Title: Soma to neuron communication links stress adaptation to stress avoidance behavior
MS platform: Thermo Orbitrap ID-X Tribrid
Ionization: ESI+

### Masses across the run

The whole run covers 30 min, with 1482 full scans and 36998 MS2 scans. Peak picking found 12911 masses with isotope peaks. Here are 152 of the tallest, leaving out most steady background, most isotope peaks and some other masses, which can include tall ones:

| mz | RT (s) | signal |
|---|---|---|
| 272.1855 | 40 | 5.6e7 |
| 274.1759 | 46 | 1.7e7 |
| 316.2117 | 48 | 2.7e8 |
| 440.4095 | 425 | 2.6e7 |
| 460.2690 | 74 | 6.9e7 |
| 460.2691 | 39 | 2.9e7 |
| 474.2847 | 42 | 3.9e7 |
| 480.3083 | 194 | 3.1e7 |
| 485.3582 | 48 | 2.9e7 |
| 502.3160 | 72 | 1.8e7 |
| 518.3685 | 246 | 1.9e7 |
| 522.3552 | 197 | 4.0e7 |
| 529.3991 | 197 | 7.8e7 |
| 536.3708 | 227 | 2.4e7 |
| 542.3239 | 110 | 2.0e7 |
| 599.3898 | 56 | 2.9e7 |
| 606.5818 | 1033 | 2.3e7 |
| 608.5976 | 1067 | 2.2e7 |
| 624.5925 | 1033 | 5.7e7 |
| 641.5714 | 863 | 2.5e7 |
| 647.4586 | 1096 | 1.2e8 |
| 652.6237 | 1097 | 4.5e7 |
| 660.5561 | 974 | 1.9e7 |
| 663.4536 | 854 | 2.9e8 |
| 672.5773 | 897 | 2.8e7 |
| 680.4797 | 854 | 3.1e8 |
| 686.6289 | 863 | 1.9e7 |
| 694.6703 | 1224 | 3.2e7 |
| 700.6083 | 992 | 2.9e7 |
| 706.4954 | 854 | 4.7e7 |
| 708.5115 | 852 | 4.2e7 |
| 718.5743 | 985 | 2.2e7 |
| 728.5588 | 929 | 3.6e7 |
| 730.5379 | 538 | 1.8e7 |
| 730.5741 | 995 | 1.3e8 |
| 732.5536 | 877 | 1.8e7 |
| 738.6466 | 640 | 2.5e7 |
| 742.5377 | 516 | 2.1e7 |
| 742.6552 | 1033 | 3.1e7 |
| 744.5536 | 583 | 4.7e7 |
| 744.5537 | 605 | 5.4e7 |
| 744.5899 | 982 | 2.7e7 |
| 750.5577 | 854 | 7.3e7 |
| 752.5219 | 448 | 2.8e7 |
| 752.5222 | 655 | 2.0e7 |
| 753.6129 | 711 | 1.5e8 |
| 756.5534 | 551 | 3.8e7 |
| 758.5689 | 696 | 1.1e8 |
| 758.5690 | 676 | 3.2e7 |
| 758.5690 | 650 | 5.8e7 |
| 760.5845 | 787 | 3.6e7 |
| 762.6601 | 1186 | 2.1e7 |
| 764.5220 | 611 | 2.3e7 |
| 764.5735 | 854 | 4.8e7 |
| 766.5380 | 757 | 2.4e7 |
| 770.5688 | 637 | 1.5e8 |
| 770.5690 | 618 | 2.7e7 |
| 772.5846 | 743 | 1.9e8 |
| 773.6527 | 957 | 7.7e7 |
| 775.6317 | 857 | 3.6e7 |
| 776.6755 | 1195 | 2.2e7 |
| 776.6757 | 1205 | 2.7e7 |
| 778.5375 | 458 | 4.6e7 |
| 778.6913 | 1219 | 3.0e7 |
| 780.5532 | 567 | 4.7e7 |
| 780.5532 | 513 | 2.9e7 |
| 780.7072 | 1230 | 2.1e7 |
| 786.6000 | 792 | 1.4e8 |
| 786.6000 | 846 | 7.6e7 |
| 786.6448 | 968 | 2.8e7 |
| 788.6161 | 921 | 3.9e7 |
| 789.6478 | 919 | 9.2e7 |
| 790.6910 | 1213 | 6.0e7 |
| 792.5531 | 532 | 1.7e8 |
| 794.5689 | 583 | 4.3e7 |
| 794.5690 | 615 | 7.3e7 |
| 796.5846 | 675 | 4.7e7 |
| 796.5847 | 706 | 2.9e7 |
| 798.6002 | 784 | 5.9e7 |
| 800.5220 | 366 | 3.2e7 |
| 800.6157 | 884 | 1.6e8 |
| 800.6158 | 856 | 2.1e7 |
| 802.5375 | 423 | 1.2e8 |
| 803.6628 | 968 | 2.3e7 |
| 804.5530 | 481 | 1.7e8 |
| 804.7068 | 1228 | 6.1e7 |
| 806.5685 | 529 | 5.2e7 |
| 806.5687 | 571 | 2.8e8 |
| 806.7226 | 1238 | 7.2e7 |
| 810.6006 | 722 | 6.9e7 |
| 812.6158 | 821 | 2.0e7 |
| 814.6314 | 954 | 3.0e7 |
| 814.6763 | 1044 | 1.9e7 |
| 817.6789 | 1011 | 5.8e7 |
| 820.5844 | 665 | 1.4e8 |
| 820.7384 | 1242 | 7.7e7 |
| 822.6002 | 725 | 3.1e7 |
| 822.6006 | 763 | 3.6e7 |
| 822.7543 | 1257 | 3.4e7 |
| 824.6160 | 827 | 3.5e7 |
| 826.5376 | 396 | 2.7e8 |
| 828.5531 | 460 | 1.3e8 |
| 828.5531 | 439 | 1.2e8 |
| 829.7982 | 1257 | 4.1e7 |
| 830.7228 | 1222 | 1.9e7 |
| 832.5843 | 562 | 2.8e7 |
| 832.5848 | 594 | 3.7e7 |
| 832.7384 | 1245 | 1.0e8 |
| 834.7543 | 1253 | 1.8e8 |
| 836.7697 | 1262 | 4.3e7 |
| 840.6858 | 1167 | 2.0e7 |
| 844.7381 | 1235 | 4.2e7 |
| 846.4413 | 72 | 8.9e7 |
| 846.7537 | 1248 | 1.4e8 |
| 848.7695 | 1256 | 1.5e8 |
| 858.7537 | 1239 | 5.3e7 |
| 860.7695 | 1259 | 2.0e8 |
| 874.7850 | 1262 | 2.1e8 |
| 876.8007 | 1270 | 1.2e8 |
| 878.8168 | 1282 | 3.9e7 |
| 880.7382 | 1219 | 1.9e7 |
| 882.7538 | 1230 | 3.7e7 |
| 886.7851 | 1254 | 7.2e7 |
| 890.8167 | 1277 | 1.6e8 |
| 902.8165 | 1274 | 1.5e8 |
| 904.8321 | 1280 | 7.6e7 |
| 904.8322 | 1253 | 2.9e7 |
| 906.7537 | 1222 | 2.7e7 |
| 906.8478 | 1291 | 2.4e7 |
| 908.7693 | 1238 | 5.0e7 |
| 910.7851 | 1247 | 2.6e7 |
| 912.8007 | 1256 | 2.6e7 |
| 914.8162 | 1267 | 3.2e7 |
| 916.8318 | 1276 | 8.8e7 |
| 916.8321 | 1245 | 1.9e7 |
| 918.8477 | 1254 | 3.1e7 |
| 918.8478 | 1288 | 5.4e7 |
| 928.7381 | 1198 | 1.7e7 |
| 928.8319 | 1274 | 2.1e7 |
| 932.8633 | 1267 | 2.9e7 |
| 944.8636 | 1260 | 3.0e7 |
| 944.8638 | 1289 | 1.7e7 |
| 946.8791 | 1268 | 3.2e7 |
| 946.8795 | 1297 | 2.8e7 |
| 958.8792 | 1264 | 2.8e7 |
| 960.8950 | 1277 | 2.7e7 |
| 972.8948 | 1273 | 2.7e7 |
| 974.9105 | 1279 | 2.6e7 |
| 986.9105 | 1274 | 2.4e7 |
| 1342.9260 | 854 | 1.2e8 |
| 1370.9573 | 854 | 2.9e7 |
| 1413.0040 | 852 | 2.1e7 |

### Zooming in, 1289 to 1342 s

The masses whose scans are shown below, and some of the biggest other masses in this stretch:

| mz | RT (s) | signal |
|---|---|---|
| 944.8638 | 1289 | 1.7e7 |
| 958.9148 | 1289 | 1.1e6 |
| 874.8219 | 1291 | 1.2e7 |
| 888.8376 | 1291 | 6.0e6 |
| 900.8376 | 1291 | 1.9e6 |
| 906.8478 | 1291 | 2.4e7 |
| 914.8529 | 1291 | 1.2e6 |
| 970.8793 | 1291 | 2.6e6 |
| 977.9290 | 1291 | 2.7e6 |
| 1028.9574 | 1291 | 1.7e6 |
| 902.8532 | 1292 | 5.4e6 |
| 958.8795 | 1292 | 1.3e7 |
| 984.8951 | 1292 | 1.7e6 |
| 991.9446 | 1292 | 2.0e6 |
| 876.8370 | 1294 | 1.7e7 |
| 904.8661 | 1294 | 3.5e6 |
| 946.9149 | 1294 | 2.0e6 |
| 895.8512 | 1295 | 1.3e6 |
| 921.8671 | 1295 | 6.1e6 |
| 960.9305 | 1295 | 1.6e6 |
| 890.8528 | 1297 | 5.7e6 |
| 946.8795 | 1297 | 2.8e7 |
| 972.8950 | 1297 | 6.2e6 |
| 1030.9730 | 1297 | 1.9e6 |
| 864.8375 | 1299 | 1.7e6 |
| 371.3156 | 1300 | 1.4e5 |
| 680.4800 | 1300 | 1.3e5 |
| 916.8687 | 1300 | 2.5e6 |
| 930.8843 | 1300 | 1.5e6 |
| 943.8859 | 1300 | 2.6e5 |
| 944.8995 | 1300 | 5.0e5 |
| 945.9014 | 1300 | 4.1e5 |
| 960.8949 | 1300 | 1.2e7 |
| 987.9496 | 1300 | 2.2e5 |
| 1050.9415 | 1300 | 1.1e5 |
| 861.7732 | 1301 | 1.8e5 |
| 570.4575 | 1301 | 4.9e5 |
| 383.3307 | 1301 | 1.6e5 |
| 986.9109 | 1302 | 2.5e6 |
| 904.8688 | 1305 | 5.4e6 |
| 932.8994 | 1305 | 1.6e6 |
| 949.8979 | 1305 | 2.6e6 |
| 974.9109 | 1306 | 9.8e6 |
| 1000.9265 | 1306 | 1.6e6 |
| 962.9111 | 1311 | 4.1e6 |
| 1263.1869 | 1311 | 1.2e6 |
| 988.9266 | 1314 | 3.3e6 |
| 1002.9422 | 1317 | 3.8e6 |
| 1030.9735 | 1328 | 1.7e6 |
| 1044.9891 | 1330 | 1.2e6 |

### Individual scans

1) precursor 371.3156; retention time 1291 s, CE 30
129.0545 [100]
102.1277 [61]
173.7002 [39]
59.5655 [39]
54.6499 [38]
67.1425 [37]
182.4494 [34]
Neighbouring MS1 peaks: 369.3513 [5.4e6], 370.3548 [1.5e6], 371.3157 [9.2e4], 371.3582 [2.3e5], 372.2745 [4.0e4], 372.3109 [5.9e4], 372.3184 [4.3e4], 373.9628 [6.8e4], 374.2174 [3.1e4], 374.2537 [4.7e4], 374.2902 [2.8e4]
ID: Composition C22H43O4+; not identified further. This scan alone may not settle the call. Some main peaks are unassigned, so the spectrum may be mixed. The spectrum may be mixed.

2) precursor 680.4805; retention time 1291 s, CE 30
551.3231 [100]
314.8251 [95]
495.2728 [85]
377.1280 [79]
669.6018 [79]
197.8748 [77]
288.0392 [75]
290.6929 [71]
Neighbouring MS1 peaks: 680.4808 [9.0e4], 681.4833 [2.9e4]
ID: Composition C42H67NO4P+; not identified further. Another ion of the same compound would help confirm this. Some main peaks are unassigned, so the spectrum may be mixed.

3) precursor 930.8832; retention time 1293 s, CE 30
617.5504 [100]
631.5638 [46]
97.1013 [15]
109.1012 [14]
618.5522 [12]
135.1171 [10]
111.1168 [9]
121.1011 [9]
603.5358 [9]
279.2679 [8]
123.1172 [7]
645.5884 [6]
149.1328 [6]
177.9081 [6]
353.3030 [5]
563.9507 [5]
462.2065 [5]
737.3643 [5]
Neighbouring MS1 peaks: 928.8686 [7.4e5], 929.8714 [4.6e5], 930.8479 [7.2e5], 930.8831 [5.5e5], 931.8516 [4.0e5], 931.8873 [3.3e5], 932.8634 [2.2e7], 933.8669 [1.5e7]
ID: Ion formula probably C60H116NO5+. The spectrum may be mixed.
Assigned peaks: 97.1013 = C7H13+; 109.1012 = C8H13+; 111.1168 = C8H15+; 121.1011 = C9H13+; 123.1172 = C9H15+; 135.1171 = C10H15+; 149.1328 = C11H17+; 279.2679 = C19H35O+; 617.5504 = C40H73O4+; 631.5638 = C41H75O4+

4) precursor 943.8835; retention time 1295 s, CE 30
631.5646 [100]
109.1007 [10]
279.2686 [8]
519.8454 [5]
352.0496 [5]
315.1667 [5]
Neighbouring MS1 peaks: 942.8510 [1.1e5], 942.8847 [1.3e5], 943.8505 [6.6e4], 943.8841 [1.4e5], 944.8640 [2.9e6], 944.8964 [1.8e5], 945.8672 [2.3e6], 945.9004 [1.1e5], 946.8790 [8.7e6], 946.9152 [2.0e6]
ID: Ion formula probably C60H115N2O5+. Another ion of the same compound would help confirm this.
Assigned peaks: 109.1007 = C8H13+; 279.2686 = C19H35O+; 631.5646 = C41H75O4+

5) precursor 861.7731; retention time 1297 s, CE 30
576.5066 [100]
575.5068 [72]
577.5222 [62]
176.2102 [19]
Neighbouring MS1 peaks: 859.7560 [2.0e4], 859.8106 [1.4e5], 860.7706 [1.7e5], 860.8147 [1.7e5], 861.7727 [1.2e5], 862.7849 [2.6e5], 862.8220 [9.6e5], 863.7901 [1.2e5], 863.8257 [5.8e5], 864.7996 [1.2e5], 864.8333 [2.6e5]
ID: Ion formula probably C54H102NO6+. The selected precursor is its M+1 isotope peak.

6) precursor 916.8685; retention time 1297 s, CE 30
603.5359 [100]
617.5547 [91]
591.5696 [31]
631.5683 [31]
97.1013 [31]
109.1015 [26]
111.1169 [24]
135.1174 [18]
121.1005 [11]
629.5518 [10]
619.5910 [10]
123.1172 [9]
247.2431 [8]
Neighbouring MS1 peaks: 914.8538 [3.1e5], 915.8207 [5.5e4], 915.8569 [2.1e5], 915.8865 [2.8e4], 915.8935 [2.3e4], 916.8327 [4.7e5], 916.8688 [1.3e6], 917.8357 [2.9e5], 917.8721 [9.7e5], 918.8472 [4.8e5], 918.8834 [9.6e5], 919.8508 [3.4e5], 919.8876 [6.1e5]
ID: Ion formula probably C59H114NO5+.

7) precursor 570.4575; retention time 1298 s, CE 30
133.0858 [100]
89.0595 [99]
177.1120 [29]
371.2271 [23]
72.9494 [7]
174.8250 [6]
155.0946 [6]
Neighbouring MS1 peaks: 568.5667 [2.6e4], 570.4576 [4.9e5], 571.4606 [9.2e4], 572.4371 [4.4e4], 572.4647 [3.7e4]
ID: Ion C29H64NO9+, likely [M+NH4]+ of C29H60O9; structure open. Class: Organooxygen compounds.
Assigned peaks: 89.0595 = C4H9O2+; 133.0858 = C6H13O3+; 177.1120 = C8H17O4+; 371.2271 = C16H35O9+ loss of C13H29N
Candidates for C29H60O9 [M+NH4]+, with the chance of each: CCCCCCCCCCCC(C)OCCOCCOCCOCCOCCOCCOCCOCCO: 26%; CCCCCCCCCCCCCOCCOCCOCCOCCOCCOCCOCCOCCO: 14%; CCCCCCCCCCC(CC)OCCOCCOCCOCCOCCOCCOCCOCCO (in silico): 4%; CCCCCCC(CCCCCC)OCCOCCOCCOCCOCCOCCOCCOCCO (in silico): 3%; something else: 53%

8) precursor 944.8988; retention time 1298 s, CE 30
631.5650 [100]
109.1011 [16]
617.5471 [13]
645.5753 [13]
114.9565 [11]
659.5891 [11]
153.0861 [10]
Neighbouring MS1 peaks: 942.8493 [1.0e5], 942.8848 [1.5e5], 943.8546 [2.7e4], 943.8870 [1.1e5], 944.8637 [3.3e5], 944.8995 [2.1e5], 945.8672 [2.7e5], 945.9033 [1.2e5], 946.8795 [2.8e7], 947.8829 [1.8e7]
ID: Ion C61H118NO5+, likely [M+NH4]+ of C61H114O5; structure open. Class: Glycerolipids. The spectrum may be mixed.
Assigned peaks: 109.1011 = C8H13+; 631.5650 = C41H75O4+

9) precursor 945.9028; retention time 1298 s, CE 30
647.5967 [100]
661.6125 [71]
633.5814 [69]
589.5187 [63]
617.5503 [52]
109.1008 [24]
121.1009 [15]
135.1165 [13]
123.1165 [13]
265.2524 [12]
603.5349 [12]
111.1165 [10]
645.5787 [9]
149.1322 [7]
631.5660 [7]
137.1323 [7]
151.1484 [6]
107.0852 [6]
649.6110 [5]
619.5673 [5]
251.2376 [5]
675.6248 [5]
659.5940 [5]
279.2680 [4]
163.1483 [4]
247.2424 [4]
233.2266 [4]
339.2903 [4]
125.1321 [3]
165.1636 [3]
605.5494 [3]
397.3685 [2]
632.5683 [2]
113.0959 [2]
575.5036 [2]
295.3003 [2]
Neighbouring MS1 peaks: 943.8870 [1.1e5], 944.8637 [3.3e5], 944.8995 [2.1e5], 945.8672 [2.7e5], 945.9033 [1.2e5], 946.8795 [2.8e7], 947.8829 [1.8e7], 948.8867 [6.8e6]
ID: Ion formula probably C61H118NO5+. The spectrum may be mixed.

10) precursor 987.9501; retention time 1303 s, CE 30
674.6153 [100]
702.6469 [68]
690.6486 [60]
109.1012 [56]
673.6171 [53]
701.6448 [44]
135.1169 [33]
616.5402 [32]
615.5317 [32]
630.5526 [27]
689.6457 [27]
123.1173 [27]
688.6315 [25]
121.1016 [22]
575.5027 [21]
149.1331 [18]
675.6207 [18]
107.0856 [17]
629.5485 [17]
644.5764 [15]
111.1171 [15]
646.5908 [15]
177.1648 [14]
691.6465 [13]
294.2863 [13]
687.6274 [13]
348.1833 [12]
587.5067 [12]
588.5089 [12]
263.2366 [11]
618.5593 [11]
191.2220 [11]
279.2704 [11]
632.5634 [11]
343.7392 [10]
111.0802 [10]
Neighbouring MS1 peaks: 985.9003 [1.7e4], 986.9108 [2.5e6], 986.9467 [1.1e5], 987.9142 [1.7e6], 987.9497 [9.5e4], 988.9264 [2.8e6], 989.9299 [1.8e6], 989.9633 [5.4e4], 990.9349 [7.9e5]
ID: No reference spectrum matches. No confident formula. By mass alone: 135.1169 C10H15+, 111.0802 C7H11O+, 109.1012 C8H13+, 107.0856 C8H11+. The spectrum may be mixed.

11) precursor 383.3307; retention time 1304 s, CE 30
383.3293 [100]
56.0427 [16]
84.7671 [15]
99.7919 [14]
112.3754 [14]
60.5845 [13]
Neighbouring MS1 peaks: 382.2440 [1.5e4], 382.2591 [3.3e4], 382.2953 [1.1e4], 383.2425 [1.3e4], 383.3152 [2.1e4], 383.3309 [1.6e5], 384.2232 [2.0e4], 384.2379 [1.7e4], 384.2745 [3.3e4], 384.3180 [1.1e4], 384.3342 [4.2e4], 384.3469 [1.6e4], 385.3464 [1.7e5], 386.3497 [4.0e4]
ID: Ion formula probably C27H43O+. This scan alone may not settle the call.

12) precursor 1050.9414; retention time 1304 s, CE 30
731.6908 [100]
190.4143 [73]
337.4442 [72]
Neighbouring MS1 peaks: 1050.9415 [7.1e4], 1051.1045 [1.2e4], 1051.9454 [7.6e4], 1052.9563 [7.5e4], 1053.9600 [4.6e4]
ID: Ion formula probably C68H124NO6+. This scan alone may not settle the call. Some main peaks are unassigned, so the spectrum may be mixed.

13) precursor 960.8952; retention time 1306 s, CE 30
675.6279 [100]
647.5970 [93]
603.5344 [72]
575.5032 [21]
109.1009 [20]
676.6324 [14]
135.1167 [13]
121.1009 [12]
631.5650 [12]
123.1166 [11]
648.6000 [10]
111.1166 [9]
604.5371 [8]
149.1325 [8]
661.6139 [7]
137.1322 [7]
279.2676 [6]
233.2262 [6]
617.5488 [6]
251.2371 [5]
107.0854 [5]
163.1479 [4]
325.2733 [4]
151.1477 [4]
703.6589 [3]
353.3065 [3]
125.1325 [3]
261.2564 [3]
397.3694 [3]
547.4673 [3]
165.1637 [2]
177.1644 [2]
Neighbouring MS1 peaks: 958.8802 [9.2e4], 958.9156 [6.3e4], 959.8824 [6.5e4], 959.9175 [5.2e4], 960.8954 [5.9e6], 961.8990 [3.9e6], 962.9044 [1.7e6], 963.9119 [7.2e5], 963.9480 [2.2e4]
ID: Level 3: TG 58:2 | C61H114O6 | [M+NH4]+.
Assigned peaks: 107.0854 = C8H11+; 109.1009 = C8H13+; 111.1166 = C8H15+; 121.1009 = C9H13+; 123.1166 = C9H15+; 135.1167 = C10H15+; 137.1322 = C10H17+; 149.1325 = C11H17+; 163.1479 = C12H19+; 233.2262 = C17H29+; 251.2371 = C17H31O+; 279.2676 = C19H35O+; 575.5032 = C37H67O4+; 603.5344 = C39H71O4+; 617.5488 = C40H73O4+; 631.5650 = C41H75O4+; 647.5970 = C42H79O4+; 675.6279 = C44H83O4+

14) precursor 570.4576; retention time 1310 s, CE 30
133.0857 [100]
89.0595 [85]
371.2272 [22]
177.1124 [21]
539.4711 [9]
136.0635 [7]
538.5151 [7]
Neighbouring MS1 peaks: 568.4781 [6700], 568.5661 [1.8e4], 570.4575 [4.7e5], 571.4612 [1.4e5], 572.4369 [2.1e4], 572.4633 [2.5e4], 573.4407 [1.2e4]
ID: Ion C29H64NO9+, likely [M+NH4]+ of C29H60O9; structure open. Class: Organooxygen compounds.
Assigned peaks: 89.0595 = C4H9O2+; 133.0857 = C6H13O3+; 177.1124 = C8H17O4+; 371.2272 = C16H35O9+ loss of C13H29N
Candidates for C29H60O9 [M+NH4]+, with the chance of each: CCCCCCCCCCCC(C)OCCOCCOCCOCCOCCOCCOCCOCCO: 26%; CCCCCCCCCCCCCOCCOCCOCCOCCOCCOCCOCCOCCO: 14%; CCCCCCCCCCC(CC)OCCOCCOCCOCCOCCOCCOCCOCCO (in silico): 4%; CCCCCCC(CCCCCC)OCCOCCOCCOCCOCCOCCOCCOCCO (in silico): 3%; something else: 53%

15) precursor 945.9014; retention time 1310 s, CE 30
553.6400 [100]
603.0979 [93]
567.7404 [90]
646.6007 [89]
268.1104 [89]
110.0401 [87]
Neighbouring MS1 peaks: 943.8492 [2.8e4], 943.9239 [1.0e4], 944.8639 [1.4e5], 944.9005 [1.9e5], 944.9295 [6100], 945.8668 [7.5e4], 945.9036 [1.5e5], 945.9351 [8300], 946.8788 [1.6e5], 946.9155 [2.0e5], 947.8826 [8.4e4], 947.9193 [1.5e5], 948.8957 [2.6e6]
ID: Ion formula probably C61H118NO5+. The selected precursor is its M+1 isotope peak.

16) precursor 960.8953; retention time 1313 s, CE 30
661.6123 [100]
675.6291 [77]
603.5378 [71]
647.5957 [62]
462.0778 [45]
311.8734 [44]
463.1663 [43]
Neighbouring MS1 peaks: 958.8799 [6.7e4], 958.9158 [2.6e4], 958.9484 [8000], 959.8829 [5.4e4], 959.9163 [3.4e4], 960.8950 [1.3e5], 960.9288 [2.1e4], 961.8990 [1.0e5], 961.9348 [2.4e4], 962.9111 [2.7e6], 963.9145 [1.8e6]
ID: Ion formula probably C61H118NO6+.
Assigned peaks: 647.5957 = C42H79O4+; 661.6123 = C43H81O4+; 675.6291 = C44H83O4+

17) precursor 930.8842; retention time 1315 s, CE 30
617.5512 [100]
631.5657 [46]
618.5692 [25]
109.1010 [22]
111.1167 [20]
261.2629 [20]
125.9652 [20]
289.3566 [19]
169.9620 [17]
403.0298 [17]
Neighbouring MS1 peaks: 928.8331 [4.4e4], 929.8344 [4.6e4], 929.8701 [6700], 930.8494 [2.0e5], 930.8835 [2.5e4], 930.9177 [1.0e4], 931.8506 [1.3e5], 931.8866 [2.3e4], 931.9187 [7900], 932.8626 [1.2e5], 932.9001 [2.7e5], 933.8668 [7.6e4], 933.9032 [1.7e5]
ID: Ion formula probably C60H116NO5+. This scan alone may not settle the call. The spectrum may be mixed.

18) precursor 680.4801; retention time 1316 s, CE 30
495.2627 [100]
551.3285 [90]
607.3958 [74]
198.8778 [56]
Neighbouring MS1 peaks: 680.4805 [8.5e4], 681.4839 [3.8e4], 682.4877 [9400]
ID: Ion formula probably C42H67NO4P+.

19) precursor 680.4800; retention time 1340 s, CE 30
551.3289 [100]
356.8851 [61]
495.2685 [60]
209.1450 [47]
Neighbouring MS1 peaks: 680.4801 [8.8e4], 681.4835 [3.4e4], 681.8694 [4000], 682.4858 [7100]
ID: Tentatively Tris(2,4-di-tert-butylphenyl)phosphate, CC(C)(C)c1ccc(OP(=O)(Oc2ccc(C(C)(C)C)cc2C(C)(C)C)Oc2ccc(C(C)(C)C)cc2C(C)(C)C)c(C(C)(C)C)c1 or a related isomer (C42H63O4P, [M+NH4]+). This scan alone may not settle the call.
Assigned peaks: 551.3289 = C34H48O4P+ loss of C8H19N
Candidates for C42H63O4P [M+NH4]+, with the chance of each: Tris(2,4-di-tert-butylphenyl)phosphate, CC(C)(C)c1ccc(OP(=O)(Oc2ccc(C(C)(C)C)cc2C(C)(C)C)Oc2ccc(C(C)(C)C)cc2C(C)(C)C)c(C(C)(C)C)c1: 28%; tris(2,5-ditert-butylphenyl) phosphate, CC(C)(C)c1ccc(C(C)(C)C)c(OP(=O)(Oc2cc(C(C)(C)C)ccc2C(C)(C)C)Oc2cc(C(C)(C)C)ccc2C(C)(C)C)c1: 3%; something else: 69%

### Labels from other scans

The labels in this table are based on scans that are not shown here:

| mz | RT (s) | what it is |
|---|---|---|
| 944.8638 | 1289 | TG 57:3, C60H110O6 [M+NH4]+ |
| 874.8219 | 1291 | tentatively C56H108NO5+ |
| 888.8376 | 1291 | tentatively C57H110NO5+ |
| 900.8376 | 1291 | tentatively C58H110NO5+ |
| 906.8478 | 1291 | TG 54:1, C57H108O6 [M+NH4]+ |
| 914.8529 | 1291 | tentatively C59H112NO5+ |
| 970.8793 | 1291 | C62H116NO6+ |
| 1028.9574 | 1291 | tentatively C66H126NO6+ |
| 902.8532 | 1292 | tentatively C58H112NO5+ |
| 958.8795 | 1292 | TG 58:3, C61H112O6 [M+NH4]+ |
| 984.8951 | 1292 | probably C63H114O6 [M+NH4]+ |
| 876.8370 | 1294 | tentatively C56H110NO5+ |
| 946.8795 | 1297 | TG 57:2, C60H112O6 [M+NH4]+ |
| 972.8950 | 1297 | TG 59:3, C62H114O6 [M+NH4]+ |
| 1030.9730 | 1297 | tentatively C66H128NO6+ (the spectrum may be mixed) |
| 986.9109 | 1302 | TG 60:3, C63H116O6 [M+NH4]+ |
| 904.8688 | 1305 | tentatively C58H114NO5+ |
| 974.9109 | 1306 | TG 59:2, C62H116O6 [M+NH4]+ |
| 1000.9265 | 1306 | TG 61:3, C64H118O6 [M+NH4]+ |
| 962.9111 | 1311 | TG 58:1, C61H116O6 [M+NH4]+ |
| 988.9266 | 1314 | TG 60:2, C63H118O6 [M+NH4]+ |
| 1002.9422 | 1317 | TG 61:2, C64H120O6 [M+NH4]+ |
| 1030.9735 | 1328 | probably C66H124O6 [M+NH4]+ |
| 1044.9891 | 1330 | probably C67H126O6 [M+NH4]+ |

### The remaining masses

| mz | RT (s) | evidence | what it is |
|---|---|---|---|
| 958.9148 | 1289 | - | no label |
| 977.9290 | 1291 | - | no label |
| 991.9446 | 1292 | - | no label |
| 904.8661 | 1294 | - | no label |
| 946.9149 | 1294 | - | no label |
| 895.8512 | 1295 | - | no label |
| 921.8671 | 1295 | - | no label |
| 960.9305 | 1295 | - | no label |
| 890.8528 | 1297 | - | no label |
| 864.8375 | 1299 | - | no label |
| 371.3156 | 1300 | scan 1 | probably C22H43O4+ (the spectrum may be mixed) |
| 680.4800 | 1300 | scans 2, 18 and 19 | tentatively Tris(2,4-di-tert-butylphenyl)phosphate or an isomer, C42H63O4P [M+NH4]+, usually a lab contaminant |
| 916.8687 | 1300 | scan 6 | tentatively C59H114NO5+ |
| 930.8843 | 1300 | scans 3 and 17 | tentatively C60H116NO5+ (the spectrum may be mixed) |
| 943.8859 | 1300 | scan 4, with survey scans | probably an isotope peak of 942.8843, and not the ion that its scan alone suggests |
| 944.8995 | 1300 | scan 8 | probably C61H114O5 [M+NH4]+ (the spectrum may be mixed) |
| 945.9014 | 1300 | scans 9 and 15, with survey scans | probably an isotope peak of 944.8995 |
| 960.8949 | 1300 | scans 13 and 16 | TG 58:2, C61H114O6 [M+NH4]+ |
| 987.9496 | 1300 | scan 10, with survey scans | probably an isotope peak of 986.9464 |
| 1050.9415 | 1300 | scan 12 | tentatively C68H124NO6+ (the spectrum may be mixed) |
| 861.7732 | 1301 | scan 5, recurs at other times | perhaps an isotope peak of C54H102NO6+ (perhaps background, or a peak's tail) |
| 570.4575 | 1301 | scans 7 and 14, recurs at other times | probably C29H60O9 [M+NH4]+ (perhaps background, or a peak's tail) |
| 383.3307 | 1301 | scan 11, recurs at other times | tentatively C27H43O+ (perhaps background, or a peak's tail) |
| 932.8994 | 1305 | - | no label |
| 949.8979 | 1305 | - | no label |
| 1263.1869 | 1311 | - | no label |